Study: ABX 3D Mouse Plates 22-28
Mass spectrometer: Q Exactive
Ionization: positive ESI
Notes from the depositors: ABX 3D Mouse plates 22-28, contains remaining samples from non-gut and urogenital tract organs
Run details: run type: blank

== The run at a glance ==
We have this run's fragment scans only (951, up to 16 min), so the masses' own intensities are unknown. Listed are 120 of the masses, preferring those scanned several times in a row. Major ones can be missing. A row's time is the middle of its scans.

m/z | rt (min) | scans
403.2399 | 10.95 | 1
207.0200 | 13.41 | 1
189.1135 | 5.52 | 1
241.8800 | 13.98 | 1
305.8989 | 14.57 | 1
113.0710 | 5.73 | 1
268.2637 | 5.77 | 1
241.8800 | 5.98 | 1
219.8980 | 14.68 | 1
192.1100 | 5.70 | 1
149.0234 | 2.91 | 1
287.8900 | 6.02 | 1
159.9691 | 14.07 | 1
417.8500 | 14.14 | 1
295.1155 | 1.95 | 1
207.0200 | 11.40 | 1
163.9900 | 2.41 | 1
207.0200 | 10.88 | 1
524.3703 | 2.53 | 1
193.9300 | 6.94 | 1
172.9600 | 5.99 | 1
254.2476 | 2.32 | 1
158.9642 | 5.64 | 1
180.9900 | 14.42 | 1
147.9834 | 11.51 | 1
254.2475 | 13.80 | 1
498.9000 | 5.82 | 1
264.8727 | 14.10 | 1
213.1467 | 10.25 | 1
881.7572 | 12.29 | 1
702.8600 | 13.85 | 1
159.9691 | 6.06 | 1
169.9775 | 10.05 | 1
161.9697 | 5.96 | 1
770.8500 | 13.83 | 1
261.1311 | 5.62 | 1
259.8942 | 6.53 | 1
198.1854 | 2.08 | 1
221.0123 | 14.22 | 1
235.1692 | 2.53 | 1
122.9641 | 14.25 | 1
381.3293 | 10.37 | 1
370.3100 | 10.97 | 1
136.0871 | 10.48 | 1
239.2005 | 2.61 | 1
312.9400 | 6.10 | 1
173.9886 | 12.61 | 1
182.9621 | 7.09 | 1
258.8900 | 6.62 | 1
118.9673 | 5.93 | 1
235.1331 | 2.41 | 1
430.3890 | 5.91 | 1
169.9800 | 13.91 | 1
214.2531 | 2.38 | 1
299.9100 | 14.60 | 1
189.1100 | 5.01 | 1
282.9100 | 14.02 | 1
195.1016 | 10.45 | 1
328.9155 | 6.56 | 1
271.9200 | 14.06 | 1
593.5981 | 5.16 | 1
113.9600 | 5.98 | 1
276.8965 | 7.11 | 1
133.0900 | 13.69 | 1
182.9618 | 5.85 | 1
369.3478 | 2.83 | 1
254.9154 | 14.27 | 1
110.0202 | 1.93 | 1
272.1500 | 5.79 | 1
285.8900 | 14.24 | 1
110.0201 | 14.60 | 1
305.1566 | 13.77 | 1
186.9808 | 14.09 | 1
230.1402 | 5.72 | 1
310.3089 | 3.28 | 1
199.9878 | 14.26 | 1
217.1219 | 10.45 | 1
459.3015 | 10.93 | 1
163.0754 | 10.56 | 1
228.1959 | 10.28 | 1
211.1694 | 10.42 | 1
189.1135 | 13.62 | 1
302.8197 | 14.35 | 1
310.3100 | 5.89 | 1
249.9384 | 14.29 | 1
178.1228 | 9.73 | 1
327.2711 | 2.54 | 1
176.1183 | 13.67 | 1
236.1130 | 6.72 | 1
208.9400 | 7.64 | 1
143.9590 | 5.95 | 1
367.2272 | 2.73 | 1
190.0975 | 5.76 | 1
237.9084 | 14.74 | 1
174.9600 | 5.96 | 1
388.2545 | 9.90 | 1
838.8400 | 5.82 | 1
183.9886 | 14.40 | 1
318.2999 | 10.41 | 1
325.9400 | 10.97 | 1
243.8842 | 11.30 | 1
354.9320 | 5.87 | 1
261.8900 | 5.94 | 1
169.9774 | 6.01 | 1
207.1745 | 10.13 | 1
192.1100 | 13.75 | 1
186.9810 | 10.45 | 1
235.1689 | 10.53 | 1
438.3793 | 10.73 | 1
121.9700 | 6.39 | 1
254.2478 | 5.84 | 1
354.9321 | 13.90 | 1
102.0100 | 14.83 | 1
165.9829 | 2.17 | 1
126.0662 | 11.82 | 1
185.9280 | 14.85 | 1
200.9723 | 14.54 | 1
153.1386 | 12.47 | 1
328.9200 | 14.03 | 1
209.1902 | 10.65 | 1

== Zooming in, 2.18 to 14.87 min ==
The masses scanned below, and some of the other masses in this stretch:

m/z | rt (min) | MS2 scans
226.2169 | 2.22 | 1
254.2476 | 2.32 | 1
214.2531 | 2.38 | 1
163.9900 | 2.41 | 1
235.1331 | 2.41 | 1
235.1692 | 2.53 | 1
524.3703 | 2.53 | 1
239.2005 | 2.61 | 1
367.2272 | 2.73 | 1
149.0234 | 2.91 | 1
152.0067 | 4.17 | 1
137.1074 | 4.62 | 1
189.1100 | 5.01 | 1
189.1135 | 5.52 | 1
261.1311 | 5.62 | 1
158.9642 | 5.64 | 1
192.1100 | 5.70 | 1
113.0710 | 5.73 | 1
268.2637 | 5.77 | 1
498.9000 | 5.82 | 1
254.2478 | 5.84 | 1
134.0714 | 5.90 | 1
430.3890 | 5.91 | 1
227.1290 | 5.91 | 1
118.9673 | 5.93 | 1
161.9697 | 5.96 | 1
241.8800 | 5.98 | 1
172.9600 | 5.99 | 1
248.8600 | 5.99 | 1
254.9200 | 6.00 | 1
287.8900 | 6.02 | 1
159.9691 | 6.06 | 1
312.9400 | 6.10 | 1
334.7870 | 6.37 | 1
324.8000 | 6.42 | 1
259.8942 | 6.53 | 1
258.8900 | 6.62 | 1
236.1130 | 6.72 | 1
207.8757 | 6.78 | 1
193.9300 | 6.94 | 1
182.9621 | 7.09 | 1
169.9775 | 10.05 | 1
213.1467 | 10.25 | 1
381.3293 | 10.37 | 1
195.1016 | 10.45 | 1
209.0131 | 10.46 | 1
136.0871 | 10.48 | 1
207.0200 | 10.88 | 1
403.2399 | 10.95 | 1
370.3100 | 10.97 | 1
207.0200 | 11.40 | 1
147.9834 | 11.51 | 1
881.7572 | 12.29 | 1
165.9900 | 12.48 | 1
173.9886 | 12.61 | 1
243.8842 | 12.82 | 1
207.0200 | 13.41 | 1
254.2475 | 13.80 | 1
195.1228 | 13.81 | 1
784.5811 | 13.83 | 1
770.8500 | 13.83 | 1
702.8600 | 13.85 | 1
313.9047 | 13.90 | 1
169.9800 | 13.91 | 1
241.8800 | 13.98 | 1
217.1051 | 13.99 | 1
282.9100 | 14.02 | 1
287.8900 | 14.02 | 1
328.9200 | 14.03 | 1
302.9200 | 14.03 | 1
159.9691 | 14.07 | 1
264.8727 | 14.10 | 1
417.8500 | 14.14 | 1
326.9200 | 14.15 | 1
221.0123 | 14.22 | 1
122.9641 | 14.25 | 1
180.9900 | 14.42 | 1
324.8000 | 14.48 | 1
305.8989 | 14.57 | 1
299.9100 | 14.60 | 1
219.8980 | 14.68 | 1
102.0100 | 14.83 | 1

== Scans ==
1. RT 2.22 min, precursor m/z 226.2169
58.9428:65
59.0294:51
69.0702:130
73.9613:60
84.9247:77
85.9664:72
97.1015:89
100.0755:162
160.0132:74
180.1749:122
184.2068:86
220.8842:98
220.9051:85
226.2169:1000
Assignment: Best ion formula, uncertain: C14H28NO+. Estimated probability 0.78.
Fragment ions:
69.0702: C5H9+
97.1015: C7H13+
100.0755: C5H10NO+
180.1749: C12H22N+
184.2068: C12H26N+
226.2169: C14H28NO+ (precursor)

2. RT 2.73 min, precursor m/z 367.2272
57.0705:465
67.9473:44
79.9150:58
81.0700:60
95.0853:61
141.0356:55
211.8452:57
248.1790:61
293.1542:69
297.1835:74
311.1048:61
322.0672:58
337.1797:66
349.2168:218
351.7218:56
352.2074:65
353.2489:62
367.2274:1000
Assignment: Best ion formula, uncertain: C24H31O3+. Estimated probability 0.90.
Fragment ions:
57.0705: C4H9+
81.0700: C6H9+
95.0853: C7H11+
293.1542: C20H21O2+
297.1835: C20H25O2+
337.1797: C22H25O3+
349.2168: C24H29O2+
367.2274: C24H31O3+ (precursor)

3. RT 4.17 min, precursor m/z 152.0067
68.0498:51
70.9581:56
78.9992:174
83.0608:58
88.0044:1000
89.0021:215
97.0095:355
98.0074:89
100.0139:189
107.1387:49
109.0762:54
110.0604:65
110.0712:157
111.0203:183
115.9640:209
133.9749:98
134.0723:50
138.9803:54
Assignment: Formula: undetermined. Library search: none.

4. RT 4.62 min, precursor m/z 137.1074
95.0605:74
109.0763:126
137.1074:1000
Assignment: Likely formula C8H12N2 ([M+H]+, ion C8H13N2+). Estimated probability 0.79.
Fragment ions:
95.0605: C5H7N2+
109.0763: C6H9N2+
137.1074: C8H13N2+ (precursor)

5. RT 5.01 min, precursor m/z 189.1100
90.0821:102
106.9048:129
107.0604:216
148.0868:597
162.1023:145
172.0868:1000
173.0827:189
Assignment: Formula: undetermined. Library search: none.

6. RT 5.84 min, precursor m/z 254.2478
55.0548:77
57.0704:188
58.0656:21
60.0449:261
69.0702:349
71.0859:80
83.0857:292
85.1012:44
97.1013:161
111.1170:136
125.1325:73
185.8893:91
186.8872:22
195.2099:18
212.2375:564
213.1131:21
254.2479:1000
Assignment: Likely formula C16H31NO ([M+H]+, ion C16H32NO+). Estimated probability 0.81.
Fragment ions:
55.0548: C4H7+
57.0704: C4H9+
60.0449: C2H6NO+
69.0702: C5H9+
71.0859: C5H11+
83.0857: C6H11+
85.1012: C6H13+
97.1013: C7H13+
111.1170: C8H15+
125.1325: C9H17+
212.2375: C14H30N+
254.2479: C16H32NO+ (precursor)

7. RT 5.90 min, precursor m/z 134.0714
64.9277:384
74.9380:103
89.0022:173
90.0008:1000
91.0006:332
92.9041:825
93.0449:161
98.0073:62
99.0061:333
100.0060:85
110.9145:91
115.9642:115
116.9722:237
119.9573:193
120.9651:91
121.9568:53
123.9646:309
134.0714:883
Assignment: The ion is C7H8N3+. A better scan would help confirm this. Much of the strong signal is not assigned to this ion.

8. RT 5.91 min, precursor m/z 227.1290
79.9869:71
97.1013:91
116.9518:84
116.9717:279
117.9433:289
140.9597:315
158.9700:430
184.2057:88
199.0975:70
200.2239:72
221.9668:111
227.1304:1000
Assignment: Losses from the precursor: C2H4 to 199.0975. Formula: undetermined. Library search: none.

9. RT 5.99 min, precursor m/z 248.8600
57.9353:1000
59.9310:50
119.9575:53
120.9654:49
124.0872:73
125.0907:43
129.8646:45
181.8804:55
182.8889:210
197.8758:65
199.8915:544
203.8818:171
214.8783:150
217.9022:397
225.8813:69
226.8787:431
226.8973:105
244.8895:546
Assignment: Reads as inorganic or metal-containing ion. Estimated probability 0.80.

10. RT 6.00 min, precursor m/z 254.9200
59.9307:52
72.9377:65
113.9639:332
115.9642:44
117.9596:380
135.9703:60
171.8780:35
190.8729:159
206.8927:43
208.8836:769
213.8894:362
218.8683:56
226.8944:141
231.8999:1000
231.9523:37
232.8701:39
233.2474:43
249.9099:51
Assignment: Reads as inorganic or metal-containing ion. Estimated probability 0.80.

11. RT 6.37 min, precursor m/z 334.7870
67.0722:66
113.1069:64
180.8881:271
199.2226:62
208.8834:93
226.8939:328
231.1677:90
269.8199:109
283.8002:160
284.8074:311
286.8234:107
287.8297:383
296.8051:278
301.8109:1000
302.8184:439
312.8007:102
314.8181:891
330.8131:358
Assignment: Reads as inorganic or metal-containing ion. Estimated probability 0.80.

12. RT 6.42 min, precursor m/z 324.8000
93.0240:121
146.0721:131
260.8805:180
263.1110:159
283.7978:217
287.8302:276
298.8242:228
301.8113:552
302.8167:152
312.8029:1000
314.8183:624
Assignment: Reads as inorganic or metal-containing ion. Estimated probability 0.80.

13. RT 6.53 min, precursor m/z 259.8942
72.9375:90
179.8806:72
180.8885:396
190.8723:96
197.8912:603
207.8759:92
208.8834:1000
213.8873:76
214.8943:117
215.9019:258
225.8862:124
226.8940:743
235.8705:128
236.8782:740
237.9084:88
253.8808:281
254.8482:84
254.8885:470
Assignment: Reads as inorganic or metal-containing ion. Estimated probability 0.80.

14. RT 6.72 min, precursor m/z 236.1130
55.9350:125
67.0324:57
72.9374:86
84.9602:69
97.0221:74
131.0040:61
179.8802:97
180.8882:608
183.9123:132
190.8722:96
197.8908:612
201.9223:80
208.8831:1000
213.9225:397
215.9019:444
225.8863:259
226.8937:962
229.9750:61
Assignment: Reads as inorganic or metal-containing ion. Estimated probability 0.80.

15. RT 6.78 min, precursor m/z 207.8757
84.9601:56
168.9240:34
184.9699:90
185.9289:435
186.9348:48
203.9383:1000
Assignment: Reads as inorganic or metal-containing ion. Estimated probability 0.80.

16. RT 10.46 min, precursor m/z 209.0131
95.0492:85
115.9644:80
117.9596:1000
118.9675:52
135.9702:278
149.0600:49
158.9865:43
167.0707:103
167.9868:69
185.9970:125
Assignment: Reads as inorganic or metal-containing ion. Estimated probability 0.80.

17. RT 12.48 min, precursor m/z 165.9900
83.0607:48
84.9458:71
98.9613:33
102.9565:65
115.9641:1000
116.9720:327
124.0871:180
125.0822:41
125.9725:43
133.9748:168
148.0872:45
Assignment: Reads as inorganic or metal-containing ion. Estimated probability 0.80.

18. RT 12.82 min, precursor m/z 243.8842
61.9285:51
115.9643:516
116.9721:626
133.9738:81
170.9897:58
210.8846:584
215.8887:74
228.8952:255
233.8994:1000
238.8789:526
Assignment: Reads as inorganic or metal-containing ion. Estimated probability 0.80.

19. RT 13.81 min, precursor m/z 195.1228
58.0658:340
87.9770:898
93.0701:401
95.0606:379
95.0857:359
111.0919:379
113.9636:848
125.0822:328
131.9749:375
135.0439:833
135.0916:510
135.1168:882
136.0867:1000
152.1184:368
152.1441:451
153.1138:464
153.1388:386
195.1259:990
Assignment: Best ion formula, uncertain: C9H15N4O+. Estimated probability 0.70.
Fragment ions:
58.0658: C3H8N+
93.0701: C7H9+
95.0606: C5H7N2+
95.0857: C7H11+
111.0919: C6H11N2+
125.0822: C5H9N4+
135.0916: C8H11N2+
136.0867: C7H10N3+
152.1184: C8H14N3+
153.1138: C7H13N4+
195.1259: C9H15N4O+ (precursor)

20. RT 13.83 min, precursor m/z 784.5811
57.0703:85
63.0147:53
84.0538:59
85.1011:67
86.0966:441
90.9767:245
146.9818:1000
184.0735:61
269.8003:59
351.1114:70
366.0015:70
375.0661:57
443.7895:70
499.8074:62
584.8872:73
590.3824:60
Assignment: Likely formula C42H84NO8P ([M+Na]+, ion C42H84NNaO8P+). Estimated probability 0.90. Likely class: Glycerophospholipids.
Fragment ions:
57.0703: C4H9+
85.1011: C6H13+
86.0966: C5H12N+
146.9818: C2H5NaO4P+

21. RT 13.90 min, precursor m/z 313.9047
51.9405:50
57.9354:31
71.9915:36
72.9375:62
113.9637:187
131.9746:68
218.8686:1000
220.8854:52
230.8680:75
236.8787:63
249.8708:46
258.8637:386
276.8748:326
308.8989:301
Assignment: Reads as inorganic or metal-containing ion. Estimated probability 0.80.

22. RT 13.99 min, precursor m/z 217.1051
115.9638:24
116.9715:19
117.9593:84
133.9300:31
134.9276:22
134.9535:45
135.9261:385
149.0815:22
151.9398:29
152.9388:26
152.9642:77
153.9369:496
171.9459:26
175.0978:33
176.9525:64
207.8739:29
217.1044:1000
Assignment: Reads as inorganic or metal-containing ion. Estimated probability 0.80.

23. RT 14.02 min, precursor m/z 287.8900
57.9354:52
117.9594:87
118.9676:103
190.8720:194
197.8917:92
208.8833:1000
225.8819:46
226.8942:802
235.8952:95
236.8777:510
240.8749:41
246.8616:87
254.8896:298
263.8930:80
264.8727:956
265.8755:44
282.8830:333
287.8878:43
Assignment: Reads as inorganic or metal-containing ion. Estimated probability 0.80.

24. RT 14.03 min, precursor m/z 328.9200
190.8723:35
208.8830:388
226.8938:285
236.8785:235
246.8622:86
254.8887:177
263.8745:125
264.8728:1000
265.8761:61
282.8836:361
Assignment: Reads as inorganic or metal-containing ion. Estimated probability 0.80.

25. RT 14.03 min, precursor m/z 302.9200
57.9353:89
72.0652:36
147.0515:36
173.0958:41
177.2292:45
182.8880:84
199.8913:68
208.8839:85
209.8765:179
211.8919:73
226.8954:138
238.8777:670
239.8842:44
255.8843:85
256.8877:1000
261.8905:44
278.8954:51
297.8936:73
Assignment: Reads as inorganic or metal-containing ion. Estimated probability 0.80.

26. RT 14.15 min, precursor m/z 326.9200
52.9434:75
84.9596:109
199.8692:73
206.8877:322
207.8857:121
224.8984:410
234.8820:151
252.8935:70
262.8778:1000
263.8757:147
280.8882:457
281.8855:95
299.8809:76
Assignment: Reads as inorganic or metal-containing ion. Estimated probability 0.80.

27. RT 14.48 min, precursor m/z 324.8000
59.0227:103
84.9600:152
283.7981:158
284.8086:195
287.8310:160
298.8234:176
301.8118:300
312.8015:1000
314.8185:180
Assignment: Reads as inorganic or metal-containing ion. Estimated probability 0.80.

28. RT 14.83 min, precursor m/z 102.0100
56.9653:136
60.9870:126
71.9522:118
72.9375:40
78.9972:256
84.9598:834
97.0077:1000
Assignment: Reads as calcium adduct ion (CaCH6N2O+). Estimated probability 0.52.

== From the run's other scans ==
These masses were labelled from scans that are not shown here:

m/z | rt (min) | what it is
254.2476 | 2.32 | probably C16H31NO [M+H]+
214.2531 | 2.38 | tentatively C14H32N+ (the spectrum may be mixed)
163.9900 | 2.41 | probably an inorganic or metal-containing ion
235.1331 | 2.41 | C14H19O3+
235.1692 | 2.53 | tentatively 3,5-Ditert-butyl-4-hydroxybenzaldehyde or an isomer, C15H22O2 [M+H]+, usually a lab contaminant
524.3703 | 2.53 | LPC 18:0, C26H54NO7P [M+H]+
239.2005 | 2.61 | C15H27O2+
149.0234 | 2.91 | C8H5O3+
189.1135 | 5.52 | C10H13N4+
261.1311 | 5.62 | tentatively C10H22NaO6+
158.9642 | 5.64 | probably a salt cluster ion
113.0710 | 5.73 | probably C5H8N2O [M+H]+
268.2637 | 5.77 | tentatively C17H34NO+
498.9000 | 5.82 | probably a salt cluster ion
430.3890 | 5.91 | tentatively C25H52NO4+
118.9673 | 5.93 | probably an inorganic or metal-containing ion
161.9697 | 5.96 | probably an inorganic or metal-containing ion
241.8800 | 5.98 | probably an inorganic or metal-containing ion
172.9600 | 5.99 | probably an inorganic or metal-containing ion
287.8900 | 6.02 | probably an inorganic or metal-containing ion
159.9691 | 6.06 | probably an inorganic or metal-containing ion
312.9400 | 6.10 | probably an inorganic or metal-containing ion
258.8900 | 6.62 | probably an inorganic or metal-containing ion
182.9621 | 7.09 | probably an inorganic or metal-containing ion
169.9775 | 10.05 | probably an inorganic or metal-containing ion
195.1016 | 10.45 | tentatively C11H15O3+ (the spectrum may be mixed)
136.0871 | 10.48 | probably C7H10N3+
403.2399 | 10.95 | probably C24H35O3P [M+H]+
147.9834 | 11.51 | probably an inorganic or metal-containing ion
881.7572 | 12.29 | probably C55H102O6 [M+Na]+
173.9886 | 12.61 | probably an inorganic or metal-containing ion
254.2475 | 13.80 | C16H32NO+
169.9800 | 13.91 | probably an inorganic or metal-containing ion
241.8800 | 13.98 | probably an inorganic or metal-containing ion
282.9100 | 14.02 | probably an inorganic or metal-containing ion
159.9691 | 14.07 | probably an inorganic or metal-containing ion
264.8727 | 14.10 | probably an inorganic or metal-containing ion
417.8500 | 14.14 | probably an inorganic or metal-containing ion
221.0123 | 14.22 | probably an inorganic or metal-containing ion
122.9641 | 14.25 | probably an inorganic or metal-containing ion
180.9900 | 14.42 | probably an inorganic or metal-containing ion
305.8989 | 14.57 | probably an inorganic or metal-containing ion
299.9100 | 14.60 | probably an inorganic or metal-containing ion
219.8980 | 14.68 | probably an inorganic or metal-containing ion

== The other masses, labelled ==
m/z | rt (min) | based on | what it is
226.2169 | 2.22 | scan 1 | tentatively C14H28NO+
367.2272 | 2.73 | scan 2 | tentatively C24H31O3+
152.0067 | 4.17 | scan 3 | unknown
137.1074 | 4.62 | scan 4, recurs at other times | probably C8H12N2 [M+H]+ (perhaps background, or a peak's tail)
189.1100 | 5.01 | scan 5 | unknown
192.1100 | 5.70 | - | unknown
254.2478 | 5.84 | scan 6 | probably C16H31NO [M+H]+
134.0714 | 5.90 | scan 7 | probably C7H8N3+ (the spectrum may be mixed)
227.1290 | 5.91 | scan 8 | unknown
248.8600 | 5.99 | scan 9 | probably an inorganic or metal-containing ion
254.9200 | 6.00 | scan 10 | probably an inorganic or metal-containing ion
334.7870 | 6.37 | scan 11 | probably an inorganic or metal-containing ion
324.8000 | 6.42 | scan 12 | probably an inorganic or metal-containing ion
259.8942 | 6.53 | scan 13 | probably an inorganic or metal-containing ion
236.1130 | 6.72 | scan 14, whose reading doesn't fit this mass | unknown
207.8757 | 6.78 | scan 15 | probably an inorganic or metal-containing ion
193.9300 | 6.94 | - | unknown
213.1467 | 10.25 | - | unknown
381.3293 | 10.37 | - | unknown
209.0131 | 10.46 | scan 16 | probably an inorganic or metal-containing ion
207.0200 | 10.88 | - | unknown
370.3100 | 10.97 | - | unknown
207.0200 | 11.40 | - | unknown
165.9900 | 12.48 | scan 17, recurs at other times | probably an inorganic or metal-containing ion (perhaps background, or a peak's tail)
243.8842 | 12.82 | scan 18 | probably an inorganic or metal-containing ion
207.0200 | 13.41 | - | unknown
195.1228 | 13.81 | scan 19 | tentatively C9H15N4O+
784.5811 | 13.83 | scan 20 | probably C42H84NO8P [M+Na]+
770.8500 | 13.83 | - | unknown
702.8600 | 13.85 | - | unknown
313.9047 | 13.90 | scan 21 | probably an inorganic or metal-containing ion
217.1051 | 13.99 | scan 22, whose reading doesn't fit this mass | unknown
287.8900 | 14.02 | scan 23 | probably an inorganic or metal-containing ion
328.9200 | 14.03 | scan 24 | probably an inorganic or metal-containing ion
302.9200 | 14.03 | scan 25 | probably an inorganic or metal-containing ion
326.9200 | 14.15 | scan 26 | probably an inorganic or metal-containing ion
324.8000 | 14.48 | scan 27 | probably an inorganic or metal-containing ion
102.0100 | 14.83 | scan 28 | probably a calcium adduct ion